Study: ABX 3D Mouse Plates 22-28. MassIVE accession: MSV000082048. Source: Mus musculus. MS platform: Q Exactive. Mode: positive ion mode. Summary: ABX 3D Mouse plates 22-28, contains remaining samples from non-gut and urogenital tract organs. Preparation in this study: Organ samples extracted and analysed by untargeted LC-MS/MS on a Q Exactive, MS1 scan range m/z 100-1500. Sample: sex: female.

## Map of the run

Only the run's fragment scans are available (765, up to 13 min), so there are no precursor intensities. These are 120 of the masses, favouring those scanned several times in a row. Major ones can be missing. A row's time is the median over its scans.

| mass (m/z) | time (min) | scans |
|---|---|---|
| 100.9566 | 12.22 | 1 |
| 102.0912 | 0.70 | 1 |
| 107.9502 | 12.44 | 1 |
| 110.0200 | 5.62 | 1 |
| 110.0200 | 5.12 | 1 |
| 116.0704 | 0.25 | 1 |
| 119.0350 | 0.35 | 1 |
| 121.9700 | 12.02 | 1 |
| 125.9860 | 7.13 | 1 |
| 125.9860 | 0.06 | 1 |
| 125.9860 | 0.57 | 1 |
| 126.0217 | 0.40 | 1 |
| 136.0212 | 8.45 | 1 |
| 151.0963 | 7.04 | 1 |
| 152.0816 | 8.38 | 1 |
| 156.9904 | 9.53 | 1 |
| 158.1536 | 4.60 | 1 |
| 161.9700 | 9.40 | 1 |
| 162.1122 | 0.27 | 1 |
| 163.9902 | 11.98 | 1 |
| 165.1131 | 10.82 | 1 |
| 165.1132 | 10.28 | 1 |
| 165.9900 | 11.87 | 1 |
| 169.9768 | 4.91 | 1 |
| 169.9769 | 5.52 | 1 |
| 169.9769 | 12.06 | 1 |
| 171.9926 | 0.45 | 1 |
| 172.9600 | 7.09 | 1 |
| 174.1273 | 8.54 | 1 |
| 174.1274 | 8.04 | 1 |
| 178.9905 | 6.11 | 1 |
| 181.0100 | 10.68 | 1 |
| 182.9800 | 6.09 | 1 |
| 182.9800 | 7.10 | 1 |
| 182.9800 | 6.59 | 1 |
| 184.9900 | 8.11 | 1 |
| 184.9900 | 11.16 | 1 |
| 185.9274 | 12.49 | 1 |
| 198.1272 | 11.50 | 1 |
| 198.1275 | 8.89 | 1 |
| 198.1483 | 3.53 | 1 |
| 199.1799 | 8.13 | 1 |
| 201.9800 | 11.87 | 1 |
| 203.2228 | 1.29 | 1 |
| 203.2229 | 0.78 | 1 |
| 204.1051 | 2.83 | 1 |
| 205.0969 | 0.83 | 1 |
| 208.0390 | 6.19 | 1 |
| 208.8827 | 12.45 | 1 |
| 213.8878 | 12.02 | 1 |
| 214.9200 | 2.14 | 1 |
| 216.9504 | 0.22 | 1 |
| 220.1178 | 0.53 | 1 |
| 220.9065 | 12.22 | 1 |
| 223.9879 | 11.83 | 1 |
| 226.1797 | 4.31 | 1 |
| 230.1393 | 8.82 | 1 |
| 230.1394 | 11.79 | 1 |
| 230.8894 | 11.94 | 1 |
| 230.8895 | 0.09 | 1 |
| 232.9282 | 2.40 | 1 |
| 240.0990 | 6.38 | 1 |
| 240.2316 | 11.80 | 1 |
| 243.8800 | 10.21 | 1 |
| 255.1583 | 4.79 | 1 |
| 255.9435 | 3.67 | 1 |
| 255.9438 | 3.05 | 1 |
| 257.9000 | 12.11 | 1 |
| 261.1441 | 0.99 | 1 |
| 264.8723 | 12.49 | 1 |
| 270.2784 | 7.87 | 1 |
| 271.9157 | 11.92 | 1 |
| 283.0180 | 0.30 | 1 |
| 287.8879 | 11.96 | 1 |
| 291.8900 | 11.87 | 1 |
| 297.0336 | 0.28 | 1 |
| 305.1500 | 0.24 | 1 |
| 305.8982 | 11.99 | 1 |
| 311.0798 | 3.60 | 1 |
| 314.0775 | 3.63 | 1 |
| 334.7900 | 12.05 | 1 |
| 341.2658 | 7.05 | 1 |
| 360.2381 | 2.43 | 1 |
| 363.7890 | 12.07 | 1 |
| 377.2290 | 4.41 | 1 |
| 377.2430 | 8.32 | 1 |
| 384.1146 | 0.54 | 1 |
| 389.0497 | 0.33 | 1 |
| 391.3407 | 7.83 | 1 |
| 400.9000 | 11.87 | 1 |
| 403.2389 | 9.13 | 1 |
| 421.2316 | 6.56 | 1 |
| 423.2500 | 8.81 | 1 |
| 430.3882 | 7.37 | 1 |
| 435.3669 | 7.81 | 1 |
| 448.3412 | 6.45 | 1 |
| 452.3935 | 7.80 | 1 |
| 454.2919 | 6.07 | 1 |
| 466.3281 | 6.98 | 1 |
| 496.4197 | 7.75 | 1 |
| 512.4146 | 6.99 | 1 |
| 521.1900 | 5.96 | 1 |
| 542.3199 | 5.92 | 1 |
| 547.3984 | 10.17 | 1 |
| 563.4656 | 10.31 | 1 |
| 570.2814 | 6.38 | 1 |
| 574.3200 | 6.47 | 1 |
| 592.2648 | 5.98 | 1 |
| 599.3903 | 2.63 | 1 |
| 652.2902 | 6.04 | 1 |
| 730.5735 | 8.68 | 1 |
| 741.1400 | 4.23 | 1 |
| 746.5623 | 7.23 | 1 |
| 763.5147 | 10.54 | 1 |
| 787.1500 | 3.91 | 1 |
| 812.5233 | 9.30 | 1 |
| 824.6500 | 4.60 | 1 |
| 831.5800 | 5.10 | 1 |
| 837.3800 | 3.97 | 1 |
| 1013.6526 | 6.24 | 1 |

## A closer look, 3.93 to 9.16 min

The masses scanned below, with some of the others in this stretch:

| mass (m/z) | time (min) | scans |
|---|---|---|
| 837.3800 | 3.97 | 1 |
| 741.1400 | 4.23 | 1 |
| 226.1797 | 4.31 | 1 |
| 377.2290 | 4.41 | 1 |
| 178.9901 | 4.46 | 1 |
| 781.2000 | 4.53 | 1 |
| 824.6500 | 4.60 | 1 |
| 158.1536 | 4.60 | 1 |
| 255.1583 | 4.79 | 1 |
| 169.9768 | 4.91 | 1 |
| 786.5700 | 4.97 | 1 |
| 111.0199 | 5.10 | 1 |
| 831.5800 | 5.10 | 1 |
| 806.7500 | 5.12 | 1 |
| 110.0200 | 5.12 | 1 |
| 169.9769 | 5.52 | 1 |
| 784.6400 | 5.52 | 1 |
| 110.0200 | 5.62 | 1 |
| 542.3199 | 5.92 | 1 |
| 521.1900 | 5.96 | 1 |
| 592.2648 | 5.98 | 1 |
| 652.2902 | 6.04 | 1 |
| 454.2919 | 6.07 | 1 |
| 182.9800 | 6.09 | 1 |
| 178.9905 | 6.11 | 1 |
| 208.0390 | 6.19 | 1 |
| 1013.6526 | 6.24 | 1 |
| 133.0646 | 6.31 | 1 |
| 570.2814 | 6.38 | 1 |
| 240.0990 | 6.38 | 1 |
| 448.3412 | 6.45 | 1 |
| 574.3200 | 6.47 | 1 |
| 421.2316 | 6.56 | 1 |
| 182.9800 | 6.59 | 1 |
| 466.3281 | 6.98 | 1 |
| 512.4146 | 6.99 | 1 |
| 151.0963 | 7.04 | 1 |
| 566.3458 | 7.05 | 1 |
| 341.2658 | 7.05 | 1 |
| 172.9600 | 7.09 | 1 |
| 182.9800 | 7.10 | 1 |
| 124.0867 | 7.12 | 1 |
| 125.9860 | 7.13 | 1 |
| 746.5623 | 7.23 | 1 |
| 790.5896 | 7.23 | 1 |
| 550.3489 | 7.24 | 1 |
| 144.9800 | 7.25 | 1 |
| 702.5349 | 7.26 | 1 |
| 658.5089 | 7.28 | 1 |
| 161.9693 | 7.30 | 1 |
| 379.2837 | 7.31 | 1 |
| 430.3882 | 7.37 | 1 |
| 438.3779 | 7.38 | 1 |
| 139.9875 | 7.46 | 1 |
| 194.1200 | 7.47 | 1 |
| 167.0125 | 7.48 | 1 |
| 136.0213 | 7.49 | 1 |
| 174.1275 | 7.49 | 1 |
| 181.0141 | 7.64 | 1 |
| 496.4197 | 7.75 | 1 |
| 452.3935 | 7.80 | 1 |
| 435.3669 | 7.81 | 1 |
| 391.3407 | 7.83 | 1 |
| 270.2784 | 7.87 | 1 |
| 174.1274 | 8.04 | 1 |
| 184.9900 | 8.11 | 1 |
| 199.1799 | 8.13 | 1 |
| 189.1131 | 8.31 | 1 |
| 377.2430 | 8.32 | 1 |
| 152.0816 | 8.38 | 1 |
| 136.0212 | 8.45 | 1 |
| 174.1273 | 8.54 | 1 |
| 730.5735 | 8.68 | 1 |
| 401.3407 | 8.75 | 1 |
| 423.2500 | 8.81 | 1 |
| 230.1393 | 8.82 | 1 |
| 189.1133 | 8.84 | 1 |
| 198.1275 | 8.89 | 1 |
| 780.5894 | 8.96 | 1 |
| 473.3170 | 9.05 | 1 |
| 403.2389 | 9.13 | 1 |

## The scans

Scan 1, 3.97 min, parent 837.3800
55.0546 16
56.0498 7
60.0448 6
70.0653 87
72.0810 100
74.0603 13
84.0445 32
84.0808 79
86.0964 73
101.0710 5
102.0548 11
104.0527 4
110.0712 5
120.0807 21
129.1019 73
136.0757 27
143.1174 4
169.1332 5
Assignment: Fragments with one fitting formula: 136.0757 C8H10NO+, 129.1019 C6H13N2O+, 120.0807 C8H10N+, 110.0712 C5H8N3+, 102.0548 C4H8NO2+, 101.0710 C4H9N2O+, 86.0964 C5H12N+, 84.0808 C5H10N+, 84.0445 C4H6NO+, 74.0603 C3H8NO+, 72.0810 C4H10N+, 70.0653 C4H8N+, 60.0448 C2H6NO+, 56.0498 C3H6N+, 55.0546 C4H7+. Possible markers: 136.0757 (tyrosine immonium), 120.0807 (phenylalanine immonium), 86.0964 (leucine or isoleucine immonium).

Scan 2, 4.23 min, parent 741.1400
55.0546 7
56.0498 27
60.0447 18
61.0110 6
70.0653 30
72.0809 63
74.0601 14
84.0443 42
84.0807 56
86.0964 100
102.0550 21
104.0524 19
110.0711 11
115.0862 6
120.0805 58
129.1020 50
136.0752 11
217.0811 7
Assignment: Fragments with one fitting formula: 136.0752 C8H10NO+, 129.1020 C6H13N2O+, 120.0805 C8H10N+, 115.0862 C5H11N2O+, 110.0711 C5H8N3+, 102.0550 C4H8NO2+, 86.0964 C5H12N+, 84.0807 C5H10N+, 84.0443 C4H6NO+, 74.0601 C3H8NO+, 72.0809 C4H10N+, 70.0653 C4H8N+, 60.0447 C2H6NO+, 56.0498 C3H6N+, 55.0546 C4H7+. Possible markers: 120.0805 (phenylalanine immonium), 86.0964 (leucine or isoleucine immonium), 84.0807 (lysine or pipecolate immonium).

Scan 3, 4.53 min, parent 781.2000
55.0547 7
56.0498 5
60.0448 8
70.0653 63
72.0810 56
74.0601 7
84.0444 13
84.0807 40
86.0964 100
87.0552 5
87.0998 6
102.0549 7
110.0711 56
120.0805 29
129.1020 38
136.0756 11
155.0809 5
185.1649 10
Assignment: Fragments with one fitting formula: 136.0756 C8H10NO+, 129.1020 C6H13N2O+, 120.0805 C8H10N+, 110.0711 C5H8N3+, 102.0549 C4H8NO2+, 86.0964 C5H12N+, 84.0807 C5H10N+, 84.0444 C4H6NO+, 74.0601 C3H8NO+, 72.0810 C4H10N+, 70.0653 C4H8N+, 60.0448 C2H6NO+, 56.0498 C3H6N+. Possible markers: 120.0805 (phenylalanine immonium), 110.0711 (histidine immonium), 86.0964 (leucine or isoleucine immonium).

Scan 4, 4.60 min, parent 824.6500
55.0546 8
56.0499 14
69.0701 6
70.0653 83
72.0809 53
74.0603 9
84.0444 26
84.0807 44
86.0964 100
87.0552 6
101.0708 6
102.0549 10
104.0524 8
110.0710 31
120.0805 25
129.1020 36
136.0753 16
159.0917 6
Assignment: Fragments with one fitting formula: 159.0917 C10H11N2+, 136.0753 C8H10NO+, 129.1020 C6H13N2O+, 120.0805 C8H10N+, 110.0710 C5H8N3+, 102.0549 C4H8NO2+, 101.0708 C4H9N2O+, 87.0552 C3H7N2O+, 86.0964 C5H12N+, 84.0807 C5H10N+, 84.0444 C4H6NO+, 74.0603 C3H8NO+, 72.0809 C4H10N+, 70.0653 C4H8N+, 69.0701 C5H9+, 56.0499 C3H6N+, 55.0546 C4H7+. Possible markers: 136.0753 (tyrosine immonium), 120.0805 (phenylalanine immonium), 110.0710 (histidine immonium).

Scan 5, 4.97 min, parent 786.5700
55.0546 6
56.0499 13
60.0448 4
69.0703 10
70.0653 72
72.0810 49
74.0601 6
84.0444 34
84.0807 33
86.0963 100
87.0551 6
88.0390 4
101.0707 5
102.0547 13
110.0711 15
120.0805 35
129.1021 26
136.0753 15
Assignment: Fragments with one fitting formula: 136.0753 C8H10NO+, 129.1021 C6H13N2O+, 120.0805 C8H10N+, 110.0711 C5H8N3+, 102.0547 C4H8NO2+, 87.0551 C3H7N2O+, 86.0963 C5H12N+, 84.0807 C5H10N+, 84.0444 C4H6NO+, 74.0601 C3H8NO+, 72.0810 C4H10N+, 70.0653 C4H8N+, 56.0499 C3H6N+, 55.0546 C4H7+. Possible markers: 120.0805 (phenylalanine immonium), 110.0711 (histidine immonium), 84.0807 (lysine or pipecolate immonium).

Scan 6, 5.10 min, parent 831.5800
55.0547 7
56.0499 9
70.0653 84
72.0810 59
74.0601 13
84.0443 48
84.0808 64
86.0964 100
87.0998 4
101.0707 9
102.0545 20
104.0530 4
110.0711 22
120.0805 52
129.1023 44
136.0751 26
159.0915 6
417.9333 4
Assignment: Fragments with one fitting formula: 159.0915 C10H11N2+, 136.0751 C8H10NO+, 129.1023 C6H13N2O+, 120.0805 C8H10N+, 110.0711 C5H8N3+, 102.0545 C4H8NO2+, 101.0707 C4H9N2O+, 86.0964 C5H12N+, 84.0808 C5H10N+, 84.0443 C4H6NO+, 74.0601 C3H8NO+, 72.0810 C4H10N+, 70.0653 C4H8N+, 56.0499 C3H6N+. Possible markers: 136.0751 (tyrosine immonium), 120.0805 (phenylalanine immonium), 110.0711 (histidine immonium).

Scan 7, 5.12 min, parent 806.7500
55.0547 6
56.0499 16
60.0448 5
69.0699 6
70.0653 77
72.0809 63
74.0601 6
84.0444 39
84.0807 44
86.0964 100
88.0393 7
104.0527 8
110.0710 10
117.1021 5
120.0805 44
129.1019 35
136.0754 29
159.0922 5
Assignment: Fragments with one fitting formula: 136.0754 C8H10NO+, 129.1019 C6H13N2O+, 120.0805 C8H10N+, 110.0710 C5H8N3+, 88.0393 C3H6NO2+, 86.0964 C5H12N+, 84.0807 C5H10N+, 84.0444 C4H6NO+, 74.0601 C3H8NO+, 72.0809 C4H10N+, 70.0653 C4H8N+, 69.0699 C5H9+, 56.0499 C3H6N+, 55.0547 C4H7+. Possible markers: 136.0754 (tyrosine immonium), 120.0805 (phenylalanine immonium), 86.0964 (leucine or isoleucine immonium).

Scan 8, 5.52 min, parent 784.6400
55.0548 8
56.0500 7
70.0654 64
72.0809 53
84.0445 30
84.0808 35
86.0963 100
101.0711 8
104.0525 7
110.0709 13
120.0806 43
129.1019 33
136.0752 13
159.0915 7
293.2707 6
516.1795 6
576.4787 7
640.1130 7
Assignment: Fragments with one fitting formula: 159.0915 C10H11N2+, 136.0752 C8H10NO+, 129.1019 C6H13N2O+, 120.0806 C8H10N+, 110.0709 C5H8N3+, 101.0711 C4H9N2O+, 86.0963 C5H12N+, 84.0808 C5H10N+, 84.0445 C4H6NO+, 72.0809 C4H10N+, 70.0654 C4H8N+. Possible markers: 120.0806 (phenylalanine immonium), 86.0963 (leucine or isoleucine immonium), 84.0808 (lysine or pipecolate immonium).

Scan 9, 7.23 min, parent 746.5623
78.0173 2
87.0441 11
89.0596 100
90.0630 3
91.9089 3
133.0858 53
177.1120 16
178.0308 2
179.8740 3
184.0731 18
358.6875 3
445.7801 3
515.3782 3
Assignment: Ion formula probably C37H80NO13+. Estimated probability 0.66. Class: Organooxygen compounds.
Chance of each structure for C37H76O13 [M+NH4]+:
CCCCCCCCCCCCCOCCOCCOCCOCCOCCOCCOCCOCCOCCOCCOCCOCCO, p=0.16
CCCCCCCCCCCC(C)OCCOCCOCCOCCOCCOCCOCCOCCOCCOCCOCCOCCO (in silico), p=0.06
none of these, p=0.78
Annotated peaks:
177.1120 C8H17O4+
133.0858 C6H13O3+
89.0596 C4H9O2+
87.0441 C4H7O2+

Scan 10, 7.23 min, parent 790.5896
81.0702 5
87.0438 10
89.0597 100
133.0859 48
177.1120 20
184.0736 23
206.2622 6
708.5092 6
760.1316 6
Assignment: Ion formula probably C39H84NO14+. Estimated probability 0.58.
Chance of each structure for C39H80O14 [M+NH4]+:
CCCCCCCCCCCCCOCCOCCOCCOCCOCCOCCOCCOCCOCCOCCOCCOCCOCCO, p=0.47
none of these, p=0.53
Annotated peaks:
177.1120 C8H17O4+
133.0859 C6H13O3+
89.0597 C4H9O2+
87.0438 C4H7O2+
81.0702 C6H9+

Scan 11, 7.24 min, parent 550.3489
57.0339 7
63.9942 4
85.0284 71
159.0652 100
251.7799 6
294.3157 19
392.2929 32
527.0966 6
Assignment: Tentatively the lipid PE O-22:2;O (C27H52NO8P, [M+H]+). Estimated probability 0.84.
Annotated peaks:
392.2929 C20H43NO4P+
294.3157 C20H40N+
159.0652 C7H11O4+
85.0284 C4H5O2+
57.0339 C3H5O+

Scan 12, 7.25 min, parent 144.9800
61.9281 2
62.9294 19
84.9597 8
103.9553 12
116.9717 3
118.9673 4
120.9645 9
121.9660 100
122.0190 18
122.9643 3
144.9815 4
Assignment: Reads as inorganic or metal-containing ion. Estimated probability 0.80.

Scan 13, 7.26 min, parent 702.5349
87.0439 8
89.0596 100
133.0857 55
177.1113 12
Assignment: Ion formula probably C35H76NO12+. Estimated probability 0.58.
Chance of each structure for C35H72O12 [M+NH4]+:
CCCCCCCCCCCCCOCCOCCOCCOCCOCCOCCOCCOCCOCCOCCOCCO, p=0.41
none of these, p=0.59
Annotated peaks:
177.1113 C8H17O4+
133.0857 C6H13O3+
89.0596 C4H9O2+
87.0439 C4H7O2+

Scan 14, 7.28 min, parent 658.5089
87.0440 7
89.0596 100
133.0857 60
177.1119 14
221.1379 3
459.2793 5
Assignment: Likely formula C33H68O11 ([M+NH4]+, ion C33H72NO11+). Estimated probability 0.78. Class: Organooxygen compounds.
Chance of each structure for C33H68O11 [M+NH4]+:
C13-Alcohol-10-ethoxylate, CCCCCCCCCCCCCOCCOCCOCCOCCOCCOCCOCCOCCOCCOCCO, p=0.23
CCCCCCCCCCCC(C)OCCOCCOCCOCCOCCOCCOCCOCCOCCOCCO, p=0.20
CC(C)CCCCCCCCCCOCCOCCOCCOCCOCCOCCOCCOCCOCCOCCO, p=0.05
none of these, p=0.52
Annotated peaks:
459.2793 C20H43O11+
177.1119 C8H17O4+
133.0857 C6H13O3+
89.0596 C4H9O2+
87.0440 C4H7O2+

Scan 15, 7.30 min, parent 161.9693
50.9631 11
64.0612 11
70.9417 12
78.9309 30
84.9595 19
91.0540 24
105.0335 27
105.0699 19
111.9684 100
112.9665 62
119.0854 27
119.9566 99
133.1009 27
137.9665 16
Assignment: Reads as inorganic or metal-containing ion. Estimated probability 0.80.

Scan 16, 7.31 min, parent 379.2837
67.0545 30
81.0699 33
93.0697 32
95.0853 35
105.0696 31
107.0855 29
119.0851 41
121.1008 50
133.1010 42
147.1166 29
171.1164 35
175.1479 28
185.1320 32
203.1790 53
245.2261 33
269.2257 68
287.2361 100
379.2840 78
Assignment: Likely formula C23H38O4 ([M+H]+, ion C23H39O4+). Estimated probability 0.99. Class: Glycerolipids.
Annotated peaks:
379.2840 C23H39O4+ precursor
287.2361 C20H31O+
269.2257 C20H29+
245.2261 C18H29+
203.1790 C15H23+
185.1320 C14H17+
175.1479 C13H19+
171.1164 C13H15+
147.1166 C11H15+
133.1010 C10H13+
121.1008 C9H13+
119.0851 C9H11+
107.0855 C8H11+
105.0696 C8H9+
95.0853 C7H11+
93.0697 C7H9+
81.0699 C6H9+
67.0545 C5H7+

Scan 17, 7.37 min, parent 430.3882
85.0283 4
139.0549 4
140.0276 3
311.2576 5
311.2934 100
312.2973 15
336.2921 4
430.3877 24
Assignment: Ion formula probably C25H52NO4+. Estimated probability 0.87.
Chance of each structure for C25H52NO4 [M]+:
bis(2-hydroxyethyl)-methyl-(2-octadecanoyloxyethyl)azanium, CCCCCCCCCCCCCCCCCC(=O)OCC[N+](C)(CCO)CCO, p=0.45
none of these, p=0.55
Annotated peaks:
430.3877 C25H52NO4+ precursor
311.2934 C20H39O2+
85.0283 C4H5O2+

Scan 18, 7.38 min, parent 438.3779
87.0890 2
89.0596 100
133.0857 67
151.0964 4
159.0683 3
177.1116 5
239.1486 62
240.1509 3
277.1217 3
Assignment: Likely formula C23H48O6 ([M+NH4]+, ion C23H52NO6+). Estimated probability 0.90. Class: Organooxygen compounds.
Chance of each structure for C23H48O6 [M+NH4]+:
2-[2-[2-[2-(2-tridecoxyethoxy)ethoxy]ethoxy]ethoxy]ethanol, CCCCCCCCCCCCCOCCOCCOCCOCCOCCO, p=0.13
CCCCCCCCCCCC(C)OCCOCCOCCOCCOCCO (in silico), p=0.08
CCCCCCCC(CCCCC)OCCOCCOCCOCCOCCO, p=0.03
none of these, p=0.76
Annotated peaks:
239.1486 C10H23O6+
151.0964 C6H15O4+

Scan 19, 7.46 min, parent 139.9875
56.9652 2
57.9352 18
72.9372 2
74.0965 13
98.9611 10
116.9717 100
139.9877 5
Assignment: Reads as inorganic or metal-containing ion. A better scan would help confirm this. Estimated probability 0.78.

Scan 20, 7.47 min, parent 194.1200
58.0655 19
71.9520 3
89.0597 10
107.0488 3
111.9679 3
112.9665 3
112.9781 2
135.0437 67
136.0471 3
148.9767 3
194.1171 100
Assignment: Likely formula C11H15NO2 ([M+H]+, ion C11H16NO2+). Estimated probability 0.86.
Chance of each structure for C11H15NO2 [M+H]+:
Butyl 4-aminobenzoate, CCCCOC(=O)c1ccc(N)cc1, p=0.35
pentyl pyridine-4-carboxylate, CCCCCOC(=O)c1ccncc1, p=0.04
none of these, p=0.61
Annotated peaks:
194.1171 C11H16NO2+ precursor
135.0437 C8H7O2+
107.0488 C7H7O+
58.0655 C3H8N+

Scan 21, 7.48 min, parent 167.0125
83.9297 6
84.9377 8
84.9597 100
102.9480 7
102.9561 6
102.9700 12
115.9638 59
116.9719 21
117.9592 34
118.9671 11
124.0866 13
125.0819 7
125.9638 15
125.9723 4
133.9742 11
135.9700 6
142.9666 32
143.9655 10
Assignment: Reads as inorganic or metal-containing ion. Estimated probability 0.80.

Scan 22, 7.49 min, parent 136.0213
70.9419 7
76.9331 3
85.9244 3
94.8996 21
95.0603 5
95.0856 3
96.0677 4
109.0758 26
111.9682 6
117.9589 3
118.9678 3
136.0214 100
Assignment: Reads as inorganic or metal-containing ion. Estimated probability 0.80.

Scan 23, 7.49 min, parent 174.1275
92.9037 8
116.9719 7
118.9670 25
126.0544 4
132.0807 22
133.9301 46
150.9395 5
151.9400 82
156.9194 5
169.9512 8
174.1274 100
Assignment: Ion formula probably C12H16N+. A better scan would help confirm this. Some main peaks are unassigned, so the spectrum may be mixed.

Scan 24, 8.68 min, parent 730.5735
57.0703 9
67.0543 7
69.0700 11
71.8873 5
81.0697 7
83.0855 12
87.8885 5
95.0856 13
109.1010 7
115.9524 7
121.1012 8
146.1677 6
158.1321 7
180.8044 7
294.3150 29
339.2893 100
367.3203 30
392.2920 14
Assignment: Composition C41H81NO7P+; not identified further. Estimated probability 1.00. Class: Glycerophospholipids.
Annotated peaks:
392.2920 C20H43NO4P+
367.3203 C23H43O3+
339.2893 C21H39O3+
294.3150 C20H40N+
121.1012 C9H13+
109.1010 C8H13+
95.0856 C7H11+
83.0855 C6H11+
81.0697 C6H9+
69.0700 C5H9+
67.0543 C5H7+
57.0703 C4H9+

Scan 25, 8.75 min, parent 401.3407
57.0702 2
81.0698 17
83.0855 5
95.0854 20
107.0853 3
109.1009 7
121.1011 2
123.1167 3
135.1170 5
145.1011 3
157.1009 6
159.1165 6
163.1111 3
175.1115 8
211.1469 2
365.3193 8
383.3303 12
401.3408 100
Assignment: Composition C27H45O2+; not identified further. Estimated probability 1.00. Class: Steroids and steroid derivatives.
Annotated peaks:
401.3408 C27H45O2+ precursor
383.3303 C27H43O+
365.3193 C27H41+
211.1469 C16H19+
175.1115 C12H15O+
163.1111 C11H15O+
159.1165 C12H15+
157.1009 C12H13+
145.1011 C11H13+
135.1170 C10H15+
123.1167 C9H15+
121.1011 C9H13+
109.1009 C8H13+
107.0853 C8H11+
95.0854 C7H11+
83.0855 C6H11+
81.0698 C6H9+
57.0702 C4H9+

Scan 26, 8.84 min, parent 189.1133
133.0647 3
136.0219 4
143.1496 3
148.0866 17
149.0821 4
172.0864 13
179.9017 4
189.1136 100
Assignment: Composition C10H13N4+; not identified further. Estimated probability 0.99.
Annotated peaks:
189.1136 C10H13N4+ precursor
172.0864 C10H10N3+
149.0821 C7H9N4+
148.0866 C8H10N3+

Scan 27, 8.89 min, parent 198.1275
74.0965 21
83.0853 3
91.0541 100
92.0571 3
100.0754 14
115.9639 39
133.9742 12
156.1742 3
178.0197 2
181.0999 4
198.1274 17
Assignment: Composition C14H16N+; not identified further. Estimated probability 0.97. Class: Benzene and substituted derivatives.
Annotated peaks:
198.1274 C14H16N+ precursor
181.0999 C14H13+
91.0541 C7H7+

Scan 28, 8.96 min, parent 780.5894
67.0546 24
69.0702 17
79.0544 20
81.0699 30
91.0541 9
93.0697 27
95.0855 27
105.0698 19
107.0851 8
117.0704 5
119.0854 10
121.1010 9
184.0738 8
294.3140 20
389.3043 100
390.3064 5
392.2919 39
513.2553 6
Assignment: Composition C45H83NO7P+; not identified further. Estimated probability 1.00. Class: Glycerophospholipids.
Annotated peaks:
392.2919 C20H43NO4P+
389.3043 C25H41O3+
184.0738 C5H15NO4P+
121.1010 C9H13+
119.0854 C9H11+
117.0704 C9H9+
107.0851 C8H11+
105.0698 C8H9+
95.0855 C7H11+
93.0697 C7H9+
91.0541 C7H7+
81.0699 C6H9+
79.0544 C6H7+
69.0702 C5H9+
67.0546 C5H7+

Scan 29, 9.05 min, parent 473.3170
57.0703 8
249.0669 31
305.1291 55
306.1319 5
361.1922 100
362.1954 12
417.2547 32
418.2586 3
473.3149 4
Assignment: Likely formula C29H45O3P ([M+H]+, ion C29H46O3P+). Estimated probability 0.94.
Chance of each structure for C29H45O3P [M+H]+:
CC(C)(C)c1ccc(OP(C)(=O)Oc2ccc(C(C)(C)C)cc2C(C)(C)C)c(C(C)(C)C)c1, p=0.25
bis(2,4-ditert-butylphenyl) methyl phosphite, COP(Oc1ccc(C(C)(C)C)cc1C(C)(C)C)Oc1ccc(C(C)(C)C)cc1C(C)(C)C, p=0.14
Cc1cc(C(C)(C)C)c(OP(O)Oc2ccc(C(C)(C)C)cc2C(C)(C)C)c(C(C)(C)C)c1, p=0.11
none of these, p=0.50
Annotated peaks:
473.3149 C29H46O3P+ precursor
417.2547 C25H38O3P+
361.1922 C21H30O3P+
305.1291 C17H22O3P+
249.0669 C13H14O3P+
57.0703 C4H9+

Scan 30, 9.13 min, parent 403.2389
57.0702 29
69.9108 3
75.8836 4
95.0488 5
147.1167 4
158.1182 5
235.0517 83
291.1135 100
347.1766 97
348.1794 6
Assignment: Likely formula C24H35O3P ([M+H]+, ion C24H36O3P+). Estimated probability 0.97. Class: Benzene and substituted derivatives.
Chance of each structure for C24H35O3P [M+H]+:
CC(C)(C)c1ccc(OP(O)Oc2ccc(C(C)(C)C)cc2C(C)(C)C)cc1, p=0.12
CC(C)(C)c1ccc(OP(O)Oc2ccccc2C(C)(C)C)c(C(C)(C)C)c1, p=0.09
CCCCOP(Oc1ccc(C(C)(C)C)cc1)Oc1ccc(C(C)(C)C)cc1 (in silico), p=0.04
none of these, p=0.75
Annotated peaks:
347.1766 C20H28O3P+
291.1135 C16H20O3P+
235.0517 C12H12O3P+
147.1167 C11H15+
57.0702 C4H9+

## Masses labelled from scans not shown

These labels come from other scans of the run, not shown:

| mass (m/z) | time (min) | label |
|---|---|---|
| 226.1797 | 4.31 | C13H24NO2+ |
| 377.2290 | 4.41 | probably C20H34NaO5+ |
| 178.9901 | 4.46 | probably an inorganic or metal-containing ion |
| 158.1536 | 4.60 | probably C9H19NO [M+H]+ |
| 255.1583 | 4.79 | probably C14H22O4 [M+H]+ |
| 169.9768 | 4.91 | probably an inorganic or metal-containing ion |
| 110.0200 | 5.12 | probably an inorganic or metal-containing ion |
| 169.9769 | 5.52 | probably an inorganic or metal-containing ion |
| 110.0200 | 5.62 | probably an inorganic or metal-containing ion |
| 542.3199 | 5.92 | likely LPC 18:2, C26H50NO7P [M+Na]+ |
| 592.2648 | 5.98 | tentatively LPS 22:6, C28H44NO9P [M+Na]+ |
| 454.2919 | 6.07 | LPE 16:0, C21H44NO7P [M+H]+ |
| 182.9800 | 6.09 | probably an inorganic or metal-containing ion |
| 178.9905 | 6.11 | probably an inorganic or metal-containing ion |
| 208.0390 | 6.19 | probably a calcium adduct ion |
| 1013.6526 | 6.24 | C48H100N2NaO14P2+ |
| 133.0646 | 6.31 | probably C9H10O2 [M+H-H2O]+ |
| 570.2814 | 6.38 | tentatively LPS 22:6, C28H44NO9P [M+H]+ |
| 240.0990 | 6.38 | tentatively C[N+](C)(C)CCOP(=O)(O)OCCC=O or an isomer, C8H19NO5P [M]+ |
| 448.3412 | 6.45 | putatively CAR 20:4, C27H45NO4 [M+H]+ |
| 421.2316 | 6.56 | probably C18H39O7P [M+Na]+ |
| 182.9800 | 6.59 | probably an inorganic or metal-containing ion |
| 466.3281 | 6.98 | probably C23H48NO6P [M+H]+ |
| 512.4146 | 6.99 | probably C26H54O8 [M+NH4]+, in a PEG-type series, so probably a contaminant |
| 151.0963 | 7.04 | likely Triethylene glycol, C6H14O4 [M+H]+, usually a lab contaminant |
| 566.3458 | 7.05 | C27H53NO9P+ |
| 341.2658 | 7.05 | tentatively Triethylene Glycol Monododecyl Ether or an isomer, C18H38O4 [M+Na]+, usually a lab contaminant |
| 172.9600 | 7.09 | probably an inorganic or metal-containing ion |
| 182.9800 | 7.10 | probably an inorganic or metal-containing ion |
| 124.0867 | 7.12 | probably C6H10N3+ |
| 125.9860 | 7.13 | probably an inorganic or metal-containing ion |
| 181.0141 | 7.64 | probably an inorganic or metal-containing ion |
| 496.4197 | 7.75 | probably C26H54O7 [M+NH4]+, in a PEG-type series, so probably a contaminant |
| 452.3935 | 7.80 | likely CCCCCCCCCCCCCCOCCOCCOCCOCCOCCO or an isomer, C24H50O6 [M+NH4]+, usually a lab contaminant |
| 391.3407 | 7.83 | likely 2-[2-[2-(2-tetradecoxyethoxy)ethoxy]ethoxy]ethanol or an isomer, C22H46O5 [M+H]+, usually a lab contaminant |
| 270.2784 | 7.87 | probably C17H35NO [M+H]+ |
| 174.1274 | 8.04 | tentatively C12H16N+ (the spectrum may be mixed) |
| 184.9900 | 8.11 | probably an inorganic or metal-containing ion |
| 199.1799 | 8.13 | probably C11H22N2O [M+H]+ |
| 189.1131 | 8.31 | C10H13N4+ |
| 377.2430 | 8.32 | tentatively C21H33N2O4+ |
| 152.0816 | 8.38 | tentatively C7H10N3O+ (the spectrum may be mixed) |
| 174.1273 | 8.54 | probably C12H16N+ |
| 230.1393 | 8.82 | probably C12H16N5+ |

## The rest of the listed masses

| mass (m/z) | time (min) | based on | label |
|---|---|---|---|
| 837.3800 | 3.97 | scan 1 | unassigned |
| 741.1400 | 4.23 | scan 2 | unassigned |
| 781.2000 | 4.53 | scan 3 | unassigned |
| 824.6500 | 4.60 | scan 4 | unassigned |
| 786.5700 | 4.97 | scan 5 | unassigned |
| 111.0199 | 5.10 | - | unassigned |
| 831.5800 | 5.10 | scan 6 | unassigned |
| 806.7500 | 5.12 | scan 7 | unassigned |
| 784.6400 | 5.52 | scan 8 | unassigned |
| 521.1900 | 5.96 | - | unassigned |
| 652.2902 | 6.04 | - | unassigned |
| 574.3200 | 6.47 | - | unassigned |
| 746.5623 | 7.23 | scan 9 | tentatively C37H80NO13+ |
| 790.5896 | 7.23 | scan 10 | tentatively C39H84NO14+ |
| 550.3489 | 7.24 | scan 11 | tentatively PE O-22:2;O, C27H52NO8P [M+H]+ |
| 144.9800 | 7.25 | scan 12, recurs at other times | probably an inorganic or metal-containing ion (perhaps background, or a peak's tail) |
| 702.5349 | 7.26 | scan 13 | tentatively C35H76NO12+ |
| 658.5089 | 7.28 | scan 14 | probably C33H68O11 [M+NH4]+ |
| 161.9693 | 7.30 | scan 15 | probably an inorganic or metal-containing ion |
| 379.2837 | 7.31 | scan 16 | probably C23H38O4 [M+H]+ |
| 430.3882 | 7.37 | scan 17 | tentatively C25H52NO4+ |
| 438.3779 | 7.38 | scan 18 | probably C23H48O6 [M+NH4]+, in a PEG-type series, so probably a contaminant |
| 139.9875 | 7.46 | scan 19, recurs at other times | probably an inorganic or metal-containing ion (perhaps background, or a peak's tail) |
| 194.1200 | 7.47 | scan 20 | probably C11H15NO2 [M+H]+ |
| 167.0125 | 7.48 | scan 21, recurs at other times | probably an inorganic or metal-containing ion (perhaps background, or a peak's tail) |
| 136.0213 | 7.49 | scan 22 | probably an inorganic or metal-containing ion |
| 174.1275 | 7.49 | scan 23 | tentatively C12H16N+ (the spectrum may be mixed) |
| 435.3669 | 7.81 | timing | probably [M+H]+ of the molecule that gives 452.3935 (likely CCCCCCCCCCCCCCOCCOCCOCCOCCOCCO or an isomer), usually a lab contaminant |
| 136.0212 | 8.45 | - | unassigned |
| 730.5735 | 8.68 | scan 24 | C41H81NO7P+ |
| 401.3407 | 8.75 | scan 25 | C27H45O2+ |
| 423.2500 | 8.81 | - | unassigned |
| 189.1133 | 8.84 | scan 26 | C10H13N4+ |
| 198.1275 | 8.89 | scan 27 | C14H16N+ |
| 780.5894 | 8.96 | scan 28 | C45H83NO7P+ |
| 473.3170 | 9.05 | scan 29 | probably C29H45O3P [M+H]+ |
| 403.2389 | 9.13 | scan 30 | probably C24H35O3P [M+H]+ |

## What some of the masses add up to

- At 7.80 min, 2 masses probably come from one molecule, likely CCCCCCCCCCCCCCOCCOCCOCCOCCOCCO or an isomer (C24H50O6), usually a lab contaminant: 452.3935 [M+NH4]+ and 435.3669 [M+H]+.